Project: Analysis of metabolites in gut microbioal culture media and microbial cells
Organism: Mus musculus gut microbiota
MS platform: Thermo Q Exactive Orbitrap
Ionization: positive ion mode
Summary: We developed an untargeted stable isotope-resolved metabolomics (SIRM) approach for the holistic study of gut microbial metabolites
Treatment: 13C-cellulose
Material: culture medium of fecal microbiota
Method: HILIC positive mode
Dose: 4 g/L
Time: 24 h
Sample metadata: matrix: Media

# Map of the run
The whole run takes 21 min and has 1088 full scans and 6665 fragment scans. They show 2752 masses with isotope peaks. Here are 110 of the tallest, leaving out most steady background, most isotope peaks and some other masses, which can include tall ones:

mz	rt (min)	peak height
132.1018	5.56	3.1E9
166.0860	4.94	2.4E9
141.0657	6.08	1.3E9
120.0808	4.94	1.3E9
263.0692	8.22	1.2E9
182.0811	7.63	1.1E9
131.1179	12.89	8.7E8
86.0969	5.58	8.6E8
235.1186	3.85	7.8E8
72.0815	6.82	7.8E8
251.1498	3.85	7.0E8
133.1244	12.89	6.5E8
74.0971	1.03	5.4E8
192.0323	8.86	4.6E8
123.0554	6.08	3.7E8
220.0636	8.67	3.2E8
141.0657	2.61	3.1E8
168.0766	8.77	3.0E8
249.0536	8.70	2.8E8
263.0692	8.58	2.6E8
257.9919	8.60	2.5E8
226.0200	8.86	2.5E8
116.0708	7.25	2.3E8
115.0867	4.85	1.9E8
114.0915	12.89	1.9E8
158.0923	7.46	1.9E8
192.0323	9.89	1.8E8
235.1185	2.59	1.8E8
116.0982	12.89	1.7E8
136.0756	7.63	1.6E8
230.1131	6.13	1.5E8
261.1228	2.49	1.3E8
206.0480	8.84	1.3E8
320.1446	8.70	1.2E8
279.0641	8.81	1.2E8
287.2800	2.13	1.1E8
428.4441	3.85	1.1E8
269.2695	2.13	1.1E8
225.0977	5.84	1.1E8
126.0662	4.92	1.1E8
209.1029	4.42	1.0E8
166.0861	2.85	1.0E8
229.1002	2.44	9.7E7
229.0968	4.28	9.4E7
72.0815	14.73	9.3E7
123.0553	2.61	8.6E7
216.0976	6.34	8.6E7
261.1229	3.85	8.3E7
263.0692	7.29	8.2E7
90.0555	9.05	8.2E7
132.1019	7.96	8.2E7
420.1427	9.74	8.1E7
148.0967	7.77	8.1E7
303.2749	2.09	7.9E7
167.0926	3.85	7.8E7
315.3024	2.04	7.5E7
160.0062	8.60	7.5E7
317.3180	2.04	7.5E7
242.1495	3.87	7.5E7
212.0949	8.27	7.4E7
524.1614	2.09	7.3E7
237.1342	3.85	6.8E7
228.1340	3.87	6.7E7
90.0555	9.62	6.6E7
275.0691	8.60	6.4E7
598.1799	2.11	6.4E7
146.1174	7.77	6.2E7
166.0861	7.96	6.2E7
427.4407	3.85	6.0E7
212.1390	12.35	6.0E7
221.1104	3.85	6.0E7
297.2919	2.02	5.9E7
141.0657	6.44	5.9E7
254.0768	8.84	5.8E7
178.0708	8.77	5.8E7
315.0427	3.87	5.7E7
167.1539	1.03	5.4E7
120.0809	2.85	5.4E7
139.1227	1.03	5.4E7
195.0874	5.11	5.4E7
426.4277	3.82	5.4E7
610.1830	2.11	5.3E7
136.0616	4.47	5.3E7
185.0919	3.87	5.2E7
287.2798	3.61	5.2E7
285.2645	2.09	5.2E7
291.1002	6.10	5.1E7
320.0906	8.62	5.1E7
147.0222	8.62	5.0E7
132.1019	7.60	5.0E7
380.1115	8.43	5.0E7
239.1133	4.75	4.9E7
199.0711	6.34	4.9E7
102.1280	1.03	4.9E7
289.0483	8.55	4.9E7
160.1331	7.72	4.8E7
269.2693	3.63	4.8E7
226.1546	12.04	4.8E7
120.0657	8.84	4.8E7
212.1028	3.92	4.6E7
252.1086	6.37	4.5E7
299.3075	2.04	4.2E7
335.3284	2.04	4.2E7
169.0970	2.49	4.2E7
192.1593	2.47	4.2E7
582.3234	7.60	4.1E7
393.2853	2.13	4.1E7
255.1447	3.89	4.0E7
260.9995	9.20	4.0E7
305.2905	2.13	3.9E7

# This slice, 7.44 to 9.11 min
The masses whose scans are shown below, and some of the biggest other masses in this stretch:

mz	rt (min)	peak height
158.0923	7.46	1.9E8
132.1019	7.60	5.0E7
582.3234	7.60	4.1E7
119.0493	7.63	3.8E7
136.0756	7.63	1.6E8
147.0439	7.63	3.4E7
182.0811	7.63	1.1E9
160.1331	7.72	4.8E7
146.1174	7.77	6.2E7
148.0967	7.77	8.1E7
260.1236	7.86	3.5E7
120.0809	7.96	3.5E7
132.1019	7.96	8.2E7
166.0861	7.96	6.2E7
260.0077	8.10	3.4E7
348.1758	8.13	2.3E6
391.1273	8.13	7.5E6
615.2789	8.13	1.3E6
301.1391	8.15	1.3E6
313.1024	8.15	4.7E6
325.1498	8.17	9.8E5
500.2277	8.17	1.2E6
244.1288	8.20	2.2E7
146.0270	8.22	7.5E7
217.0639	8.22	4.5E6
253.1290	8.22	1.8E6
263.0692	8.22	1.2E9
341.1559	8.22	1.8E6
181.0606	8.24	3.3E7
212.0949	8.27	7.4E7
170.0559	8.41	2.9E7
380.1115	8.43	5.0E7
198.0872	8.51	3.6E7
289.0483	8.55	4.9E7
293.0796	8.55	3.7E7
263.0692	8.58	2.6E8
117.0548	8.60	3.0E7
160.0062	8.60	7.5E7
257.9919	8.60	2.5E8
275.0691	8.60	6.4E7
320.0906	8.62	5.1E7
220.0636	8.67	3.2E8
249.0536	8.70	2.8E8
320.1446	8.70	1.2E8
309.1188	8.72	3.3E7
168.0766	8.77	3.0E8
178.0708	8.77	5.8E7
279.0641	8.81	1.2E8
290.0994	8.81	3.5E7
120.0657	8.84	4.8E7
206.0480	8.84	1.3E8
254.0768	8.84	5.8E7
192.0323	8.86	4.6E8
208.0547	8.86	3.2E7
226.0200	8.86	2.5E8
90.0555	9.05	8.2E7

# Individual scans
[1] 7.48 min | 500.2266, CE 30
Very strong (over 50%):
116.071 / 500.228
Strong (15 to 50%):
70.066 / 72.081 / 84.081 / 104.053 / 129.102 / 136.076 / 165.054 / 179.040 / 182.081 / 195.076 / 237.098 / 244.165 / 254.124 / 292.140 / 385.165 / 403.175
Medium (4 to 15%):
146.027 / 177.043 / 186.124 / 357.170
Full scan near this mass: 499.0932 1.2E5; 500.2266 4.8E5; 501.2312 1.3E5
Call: Small ions: 129.102 C6H13N2O+, 116.071 C5H10NO2+, 84.081 C5H10N+, 72.081 C4H10N+, 70.066 C4H8N+. Ranked ion formulas (unconfirmed): C19H38N3O10S+ 0.25. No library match.

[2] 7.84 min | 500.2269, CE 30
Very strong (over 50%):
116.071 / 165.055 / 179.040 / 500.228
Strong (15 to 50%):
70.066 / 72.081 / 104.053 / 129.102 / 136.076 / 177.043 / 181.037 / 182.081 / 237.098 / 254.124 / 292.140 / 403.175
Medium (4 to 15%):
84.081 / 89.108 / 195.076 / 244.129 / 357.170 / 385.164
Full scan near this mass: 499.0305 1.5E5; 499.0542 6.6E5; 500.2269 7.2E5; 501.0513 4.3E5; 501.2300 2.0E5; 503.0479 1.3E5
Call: Small ions: 136.076 C8H10NO+, 129.102 C6H13N2O+, 116.071 C5H10NO2+, 72.081 C4H10N+, 70.066 C4H8N+. Ranked ion formulas (unconfirmed): C19H38N3O10S+ 0.25. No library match.

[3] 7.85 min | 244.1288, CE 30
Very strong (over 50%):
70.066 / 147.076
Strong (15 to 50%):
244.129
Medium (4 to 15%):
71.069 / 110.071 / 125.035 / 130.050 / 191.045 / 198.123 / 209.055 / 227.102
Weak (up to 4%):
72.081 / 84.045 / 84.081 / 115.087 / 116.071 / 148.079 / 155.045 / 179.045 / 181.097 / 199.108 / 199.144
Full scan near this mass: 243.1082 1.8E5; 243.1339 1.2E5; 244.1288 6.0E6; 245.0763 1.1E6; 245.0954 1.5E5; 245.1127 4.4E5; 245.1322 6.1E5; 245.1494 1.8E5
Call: Fragment formulas: 147.076 C5H11N2O3+, 70.066 C4H8N+. The ion is C10H18N3O4+. Likely class: Carboxylic acids and derivatives.

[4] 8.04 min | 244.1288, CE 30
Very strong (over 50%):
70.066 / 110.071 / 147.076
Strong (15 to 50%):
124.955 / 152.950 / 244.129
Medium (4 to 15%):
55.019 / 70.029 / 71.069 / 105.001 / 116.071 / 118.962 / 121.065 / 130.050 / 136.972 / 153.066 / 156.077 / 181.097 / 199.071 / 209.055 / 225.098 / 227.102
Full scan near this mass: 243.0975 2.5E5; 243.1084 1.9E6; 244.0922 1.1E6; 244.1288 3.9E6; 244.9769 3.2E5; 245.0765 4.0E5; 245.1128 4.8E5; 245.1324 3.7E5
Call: [M+H]+ of C10H17N3O4; a weak lead is Pro-Gln, NC(=O)CCC(NC(=O)C1CCCN1)C(=O)O or something close to it.

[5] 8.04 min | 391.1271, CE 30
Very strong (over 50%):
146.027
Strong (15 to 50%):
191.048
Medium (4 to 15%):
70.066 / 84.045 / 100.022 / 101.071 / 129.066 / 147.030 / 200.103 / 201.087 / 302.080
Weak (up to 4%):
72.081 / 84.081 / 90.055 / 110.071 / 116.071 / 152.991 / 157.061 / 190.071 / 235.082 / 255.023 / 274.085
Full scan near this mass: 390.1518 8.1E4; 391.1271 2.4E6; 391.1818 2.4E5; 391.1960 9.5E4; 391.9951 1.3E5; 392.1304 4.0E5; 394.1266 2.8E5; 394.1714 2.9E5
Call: Best ion formula, uncertain: C14H23N4O7S+.

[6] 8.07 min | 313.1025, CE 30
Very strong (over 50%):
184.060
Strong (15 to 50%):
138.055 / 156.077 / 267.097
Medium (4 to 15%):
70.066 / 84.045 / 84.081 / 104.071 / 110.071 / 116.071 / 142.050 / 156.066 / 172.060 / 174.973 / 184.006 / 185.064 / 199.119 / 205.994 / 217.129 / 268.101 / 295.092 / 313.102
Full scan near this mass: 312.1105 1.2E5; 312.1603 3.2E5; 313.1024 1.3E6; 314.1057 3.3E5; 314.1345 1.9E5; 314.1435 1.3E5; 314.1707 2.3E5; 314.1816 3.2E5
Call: Likely formula C13H16N2O7 ([M+H]+, ion C13H17N2O7+).

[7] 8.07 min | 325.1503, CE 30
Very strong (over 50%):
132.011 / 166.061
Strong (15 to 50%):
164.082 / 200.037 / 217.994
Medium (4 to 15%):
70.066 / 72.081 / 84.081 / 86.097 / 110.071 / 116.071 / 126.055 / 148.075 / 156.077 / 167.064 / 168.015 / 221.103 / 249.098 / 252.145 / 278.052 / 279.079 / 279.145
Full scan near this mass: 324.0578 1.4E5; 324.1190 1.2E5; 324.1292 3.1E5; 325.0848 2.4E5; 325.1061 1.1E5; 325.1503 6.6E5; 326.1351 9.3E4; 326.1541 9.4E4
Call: Fragments: 249.098 C11H13N4O3+, 166.061 C7H8N3O2+, 164.082 C8H10N3O+, 148.075 C9H10NO+, 110.071 C5H8N3+, 70.066 C4H8N+. Best ion formula, uncertain: C14H21N4O5+.

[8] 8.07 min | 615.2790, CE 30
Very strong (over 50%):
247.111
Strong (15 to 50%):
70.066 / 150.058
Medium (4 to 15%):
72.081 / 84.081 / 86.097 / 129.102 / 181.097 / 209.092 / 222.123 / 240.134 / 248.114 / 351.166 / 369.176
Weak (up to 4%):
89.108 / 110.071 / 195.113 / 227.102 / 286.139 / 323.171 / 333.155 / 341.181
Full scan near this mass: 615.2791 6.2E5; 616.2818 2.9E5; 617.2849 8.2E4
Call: Likely formula C26H42N6O9S ([M+H]+, ion C26H43N6O9S+).
Ranked candidates for C26H42N6O9S [M+H]+:
- 0.21 CSCCC(NC(=O)C1CCCN1C(=O)C(CCC(=O)O)NC(=O)C(CCCCN)NC(=O)C1CCC(=O)N1)C(=O)O (in silico)
- 0.79 not listed

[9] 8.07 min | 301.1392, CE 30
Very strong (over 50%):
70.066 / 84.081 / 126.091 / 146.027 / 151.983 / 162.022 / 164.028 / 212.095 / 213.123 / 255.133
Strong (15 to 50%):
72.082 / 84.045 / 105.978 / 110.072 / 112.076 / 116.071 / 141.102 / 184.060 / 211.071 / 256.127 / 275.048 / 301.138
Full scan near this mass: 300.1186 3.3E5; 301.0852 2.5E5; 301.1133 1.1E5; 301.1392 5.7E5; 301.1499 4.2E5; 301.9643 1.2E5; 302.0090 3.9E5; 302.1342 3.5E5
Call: Fragments: 213.123 C10H17N2O3+, 126.091 C7H12NO+, 84.081 C5H10N+, 70.066 C4H8N+. Likely formula C13H20N2O6 ([M+H]+, ion C13H21N2O6+).

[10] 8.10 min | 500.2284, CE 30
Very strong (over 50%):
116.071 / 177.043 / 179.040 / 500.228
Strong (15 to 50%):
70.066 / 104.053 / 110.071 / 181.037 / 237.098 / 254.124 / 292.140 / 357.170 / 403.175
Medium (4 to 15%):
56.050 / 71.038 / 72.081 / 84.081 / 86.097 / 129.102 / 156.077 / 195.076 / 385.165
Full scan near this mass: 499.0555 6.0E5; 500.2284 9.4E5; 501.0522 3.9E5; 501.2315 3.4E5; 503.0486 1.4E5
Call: Small ions: 129.102 C6H13N2O+, 116.071 C5H10NO2+, 110.071 C5H8N3+, 72.081 C4H10N+, 70.066 C4H8N+. No confident formula. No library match.

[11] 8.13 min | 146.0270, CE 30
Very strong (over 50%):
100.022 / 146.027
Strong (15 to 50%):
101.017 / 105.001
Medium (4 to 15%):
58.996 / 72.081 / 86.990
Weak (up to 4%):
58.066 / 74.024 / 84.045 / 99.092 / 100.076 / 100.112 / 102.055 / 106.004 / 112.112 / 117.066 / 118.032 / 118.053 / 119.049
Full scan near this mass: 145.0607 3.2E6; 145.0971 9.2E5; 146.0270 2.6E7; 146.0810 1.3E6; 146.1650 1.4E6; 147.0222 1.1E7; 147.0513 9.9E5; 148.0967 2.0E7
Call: Losses from the precursor: CH2O2 to 100.022. Likely formula C5H7NO2S ([M+H]+, ion C5H8NO2S+).
Ranked candidates:
- 0.15 2-methyl-4,5-dihydro-1,3-thiazole-4-carboxylic acid, CC1=NC(C(=O)O)CS1 as [M+H]+
- 0.07 N-acetyl-l-cysteine, CC(=O)NC(CS)C(=O)O as [M+H-H2O]+
- 0.04 2-(ethynylamino)-3-sulfanylpropanoic acid, C#CNC(CS)C(=O)O as [M+H]+
- 0.03 3,4-dihydro-2H-1,4-thiazine-3-carboxylic acid, O=C(O)C1CSC=CN1 as [M+H]+ (in silico)
- 0.71 not listed

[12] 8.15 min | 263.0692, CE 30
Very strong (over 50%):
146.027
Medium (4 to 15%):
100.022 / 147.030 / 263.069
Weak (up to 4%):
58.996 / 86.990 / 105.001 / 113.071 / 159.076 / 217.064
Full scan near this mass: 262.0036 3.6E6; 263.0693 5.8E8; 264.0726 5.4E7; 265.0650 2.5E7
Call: Fragment formulas: 146.027 C5H8NO2S+, 100.022 C4H6NS+. Likely formula C9H14N2O5S ([M+H]+, ion C9H15N2O5S+).
Ranked candidates for C9H14N2O5S [M+H]+:
- 0.19 CC(NC(=O)C1(C)NC(C(=O)O)CS1)C(=O)O (in silico)
- 0.81 not listed

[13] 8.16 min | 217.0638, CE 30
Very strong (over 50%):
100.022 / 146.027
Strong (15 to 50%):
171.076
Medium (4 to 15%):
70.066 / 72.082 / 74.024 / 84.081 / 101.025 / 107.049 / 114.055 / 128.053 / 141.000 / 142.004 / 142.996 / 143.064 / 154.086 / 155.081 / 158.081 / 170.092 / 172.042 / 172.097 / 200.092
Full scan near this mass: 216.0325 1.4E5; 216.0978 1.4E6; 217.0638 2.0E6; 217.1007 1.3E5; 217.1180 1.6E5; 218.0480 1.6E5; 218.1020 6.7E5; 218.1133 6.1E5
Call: Peaks explained: 172.042 C7H10NO2S+, 171.076 C7H11N2O3+, 146.027 C5H8NO2S+, 100.022 C4H6NS+, 74.024 C2H4NO2+, 72.082 C4H10N+. The ion is C8H13N2O3S+.

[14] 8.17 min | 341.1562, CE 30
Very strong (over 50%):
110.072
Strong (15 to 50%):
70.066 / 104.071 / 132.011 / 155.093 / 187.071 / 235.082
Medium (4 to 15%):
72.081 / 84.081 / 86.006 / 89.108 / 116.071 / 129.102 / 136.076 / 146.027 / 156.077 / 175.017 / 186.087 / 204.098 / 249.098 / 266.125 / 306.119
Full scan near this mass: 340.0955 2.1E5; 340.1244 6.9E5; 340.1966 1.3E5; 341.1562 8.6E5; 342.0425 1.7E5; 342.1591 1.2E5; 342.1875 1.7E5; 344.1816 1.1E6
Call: Small ions: 156.077 C6H10N3O2+, 155.093 C6H11N4O+, 110.072 C5H8N3+, 104.071 C4H10NO2+, 70.066 C4H8N+. Ranked ion formulas (unconfirmed): C13H21N6O5+ 0.20. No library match.

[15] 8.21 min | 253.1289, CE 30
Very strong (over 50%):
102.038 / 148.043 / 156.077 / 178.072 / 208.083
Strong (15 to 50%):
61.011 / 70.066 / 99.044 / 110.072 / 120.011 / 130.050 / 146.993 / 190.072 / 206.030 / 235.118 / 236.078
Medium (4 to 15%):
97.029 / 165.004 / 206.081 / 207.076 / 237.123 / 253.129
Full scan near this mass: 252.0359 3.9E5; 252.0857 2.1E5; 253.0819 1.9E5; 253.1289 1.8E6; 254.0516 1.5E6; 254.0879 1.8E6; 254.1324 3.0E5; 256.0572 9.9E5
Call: Losses from the precursor: H2O to 235.118. Best ion formula, uncertain: C11H17N4O3+. The call may need more than this one scan.

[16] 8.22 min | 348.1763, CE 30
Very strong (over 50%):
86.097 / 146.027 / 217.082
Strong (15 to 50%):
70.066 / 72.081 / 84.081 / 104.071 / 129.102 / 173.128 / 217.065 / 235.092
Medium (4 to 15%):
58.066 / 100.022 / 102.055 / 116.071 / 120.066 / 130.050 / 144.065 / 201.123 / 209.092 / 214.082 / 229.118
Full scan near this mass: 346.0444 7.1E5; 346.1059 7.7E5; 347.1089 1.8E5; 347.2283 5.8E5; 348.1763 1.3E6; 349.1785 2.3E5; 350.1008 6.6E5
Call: Likely formula C14H25N3O7 ([M+H]+, ion C14H26N3O7+).

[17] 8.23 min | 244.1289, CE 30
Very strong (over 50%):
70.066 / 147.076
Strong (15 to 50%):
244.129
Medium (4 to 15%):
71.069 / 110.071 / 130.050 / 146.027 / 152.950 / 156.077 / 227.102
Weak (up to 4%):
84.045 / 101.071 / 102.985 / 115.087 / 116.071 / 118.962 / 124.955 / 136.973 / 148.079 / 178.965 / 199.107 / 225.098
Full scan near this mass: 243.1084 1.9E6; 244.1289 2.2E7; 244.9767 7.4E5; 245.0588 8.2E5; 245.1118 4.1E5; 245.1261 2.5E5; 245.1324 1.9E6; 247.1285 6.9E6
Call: The ion is C10H18N3O4+.

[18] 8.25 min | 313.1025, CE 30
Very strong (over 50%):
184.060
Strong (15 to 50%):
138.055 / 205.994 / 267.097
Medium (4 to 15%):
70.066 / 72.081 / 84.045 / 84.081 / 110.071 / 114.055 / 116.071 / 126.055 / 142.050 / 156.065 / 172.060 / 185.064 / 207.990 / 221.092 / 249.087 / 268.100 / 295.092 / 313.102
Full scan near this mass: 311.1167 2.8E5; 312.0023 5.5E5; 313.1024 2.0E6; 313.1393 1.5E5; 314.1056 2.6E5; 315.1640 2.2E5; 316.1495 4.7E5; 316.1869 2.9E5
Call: Losses from the precursor: CH2O2 to 267.097, C5H7NO3 to 184.060. Likely formula C13H16N2O7 ([M+H]+, ion C13H17N2O7+).

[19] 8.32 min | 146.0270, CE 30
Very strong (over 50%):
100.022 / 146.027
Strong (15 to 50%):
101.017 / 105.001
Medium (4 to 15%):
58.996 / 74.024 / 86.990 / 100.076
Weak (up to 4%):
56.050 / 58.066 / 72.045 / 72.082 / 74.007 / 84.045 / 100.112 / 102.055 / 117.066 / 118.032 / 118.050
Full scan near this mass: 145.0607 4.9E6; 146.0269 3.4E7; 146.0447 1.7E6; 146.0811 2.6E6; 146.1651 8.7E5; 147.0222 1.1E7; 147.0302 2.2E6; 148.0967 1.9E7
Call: Losses from the precursor: CH2O2 to 100.022. Likely formula C5H7NO2S ([M+H]+, ion C5H8NO2S+).
Ranked candidates:
- 0.15 2-methyl-4,5-dihydro-1,3-thiazole-4-carboxylic acid, CC1=NC(C(=O)O)CS1 as [M+H]+
- 0.07 N-acetyl-l-cysteine, CC(=O)NC(CS)C(=O)O as [M+H-H2O]+
- 0.04 2-(ethynylamino)-3-sulfanylpropanoic acid, C#CNC(CS)C(=O)O as [M+H]+
- 0.03 3,4-dihydro-2H-1,4-thiazine-3-carboxylic acid, O=C(O)C1CSC=CN1 as [M+H]+ (in silico)
- 0.71 not listed

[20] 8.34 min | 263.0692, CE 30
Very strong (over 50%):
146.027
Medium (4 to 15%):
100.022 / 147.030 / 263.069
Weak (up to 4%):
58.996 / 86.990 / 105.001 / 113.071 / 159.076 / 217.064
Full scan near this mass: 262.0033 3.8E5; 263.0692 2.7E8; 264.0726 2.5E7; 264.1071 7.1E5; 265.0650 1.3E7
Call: Likely formula C9H14N2O5S ([M+H]+, ion C9H15N2O5S+). Likely class: Carboxylic acids and derivatives.
Ranked candidates for C9H14N2O5S [M+H]+:
- 0.19 CC(NC(=O)C1(C)NC(C(=O)O)CS1)C(=O)O (in silico)
- 0.81 not listed

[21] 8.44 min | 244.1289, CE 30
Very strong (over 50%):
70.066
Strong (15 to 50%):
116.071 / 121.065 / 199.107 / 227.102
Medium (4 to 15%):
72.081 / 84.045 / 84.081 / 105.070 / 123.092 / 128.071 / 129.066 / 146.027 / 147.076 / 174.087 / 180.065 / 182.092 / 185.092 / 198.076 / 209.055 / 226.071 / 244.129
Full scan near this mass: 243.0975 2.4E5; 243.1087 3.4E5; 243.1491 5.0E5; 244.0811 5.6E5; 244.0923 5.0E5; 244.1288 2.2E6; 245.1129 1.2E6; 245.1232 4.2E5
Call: Assigned ions: 199.107 C9H15N2O3+, 121.065 C8H9O+, 70.066 C4H8N+. Best ion formula, uncertain: C10H18N3O4+.
Ranked candidates for C10H17N3O4 [M+H]+:
- 0.13 Pro-Gln, NC(=O)CCC(NC(=O)C1CCCN1)C(=O)O
- 0.87 not listed

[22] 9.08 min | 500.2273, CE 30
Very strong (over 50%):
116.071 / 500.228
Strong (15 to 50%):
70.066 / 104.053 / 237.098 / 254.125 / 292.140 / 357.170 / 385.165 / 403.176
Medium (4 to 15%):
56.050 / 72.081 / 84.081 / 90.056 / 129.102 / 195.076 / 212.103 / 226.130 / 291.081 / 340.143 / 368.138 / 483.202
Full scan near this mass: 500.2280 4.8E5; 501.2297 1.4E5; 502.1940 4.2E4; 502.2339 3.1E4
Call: Losses from the precursor: NH3 to 483.202. Small ions: 129.102 C6H13N2O+, 116.071 C5H10NO2+, 84.081 C5H10N+, 72.081 C4H10N+, 70.066 C4H8N+. Ranked ion formulas (unconfirmed): C19H38N3O10S+ 0.16. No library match.

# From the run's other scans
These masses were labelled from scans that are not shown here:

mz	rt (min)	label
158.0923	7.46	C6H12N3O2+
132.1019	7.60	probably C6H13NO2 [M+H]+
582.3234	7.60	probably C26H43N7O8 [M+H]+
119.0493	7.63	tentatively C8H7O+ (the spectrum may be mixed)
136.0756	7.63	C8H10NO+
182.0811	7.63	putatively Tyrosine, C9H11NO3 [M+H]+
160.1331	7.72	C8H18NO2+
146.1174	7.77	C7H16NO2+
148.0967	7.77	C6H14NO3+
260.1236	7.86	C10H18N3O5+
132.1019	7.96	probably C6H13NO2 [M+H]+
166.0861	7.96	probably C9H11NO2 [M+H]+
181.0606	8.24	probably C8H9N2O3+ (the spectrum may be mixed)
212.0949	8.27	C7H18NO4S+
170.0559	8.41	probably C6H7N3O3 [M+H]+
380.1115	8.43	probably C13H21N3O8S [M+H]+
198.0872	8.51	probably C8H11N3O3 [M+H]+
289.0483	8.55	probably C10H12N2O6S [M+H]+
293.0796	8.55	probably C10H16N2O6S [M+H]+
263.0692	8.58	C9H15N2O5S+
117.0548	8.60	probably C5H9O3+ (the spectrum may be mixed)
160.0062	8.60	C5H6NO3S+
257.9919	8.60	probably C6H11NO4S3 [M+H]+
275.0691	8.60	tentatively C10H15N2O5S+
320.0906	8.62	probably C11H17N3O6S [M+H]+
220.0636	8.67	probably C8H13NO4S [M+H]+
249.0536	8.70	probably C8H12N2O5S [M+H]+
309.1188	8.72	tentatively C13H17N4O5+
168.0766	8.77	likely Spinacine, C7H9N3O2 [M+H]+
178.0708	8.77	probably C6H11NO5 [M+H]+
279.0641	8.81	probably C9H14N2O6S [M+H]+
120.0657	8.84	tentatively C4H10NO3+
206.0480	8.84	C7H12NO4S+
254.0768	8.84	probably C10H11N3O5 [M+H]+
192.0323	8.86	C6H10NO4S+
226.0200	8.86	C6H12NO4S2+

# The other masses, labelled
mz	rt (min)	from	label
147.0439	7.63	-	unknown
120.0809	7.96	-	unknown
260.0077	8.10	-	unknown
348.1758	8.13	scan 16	probably C14H25N3O7 [M+H]+
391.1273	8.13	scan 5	tentatively C14H23N4O7S+
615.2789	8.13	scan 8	probably C26H42N6O9S [M+H]+
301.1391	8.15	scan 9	probably C13H20N2O6 [M+H]+
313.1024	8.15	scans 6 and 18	probably C13H16N2O7 [M+H]+
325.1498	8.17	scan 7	tentatively C14H21N4O5+
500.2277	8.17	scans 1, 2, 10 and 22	unknown
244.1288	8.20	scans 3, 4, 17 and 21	tentatively Pro-Gln or an isomer, C10H17N3O4 [M+H]+
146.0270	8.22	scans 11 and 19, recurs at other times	probably C5H7NO2S [M+H]+ (perhaps background, or a peak's tail)
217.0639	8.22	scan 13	C8H13N2O3S+
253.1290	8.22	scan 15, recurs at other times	tentatively C11H17N4O3+ (perhaps background, or a peak's tail)
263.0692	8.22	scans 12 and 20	probably C9H14N2O5S [M+H]+
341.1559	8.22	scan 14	unknown
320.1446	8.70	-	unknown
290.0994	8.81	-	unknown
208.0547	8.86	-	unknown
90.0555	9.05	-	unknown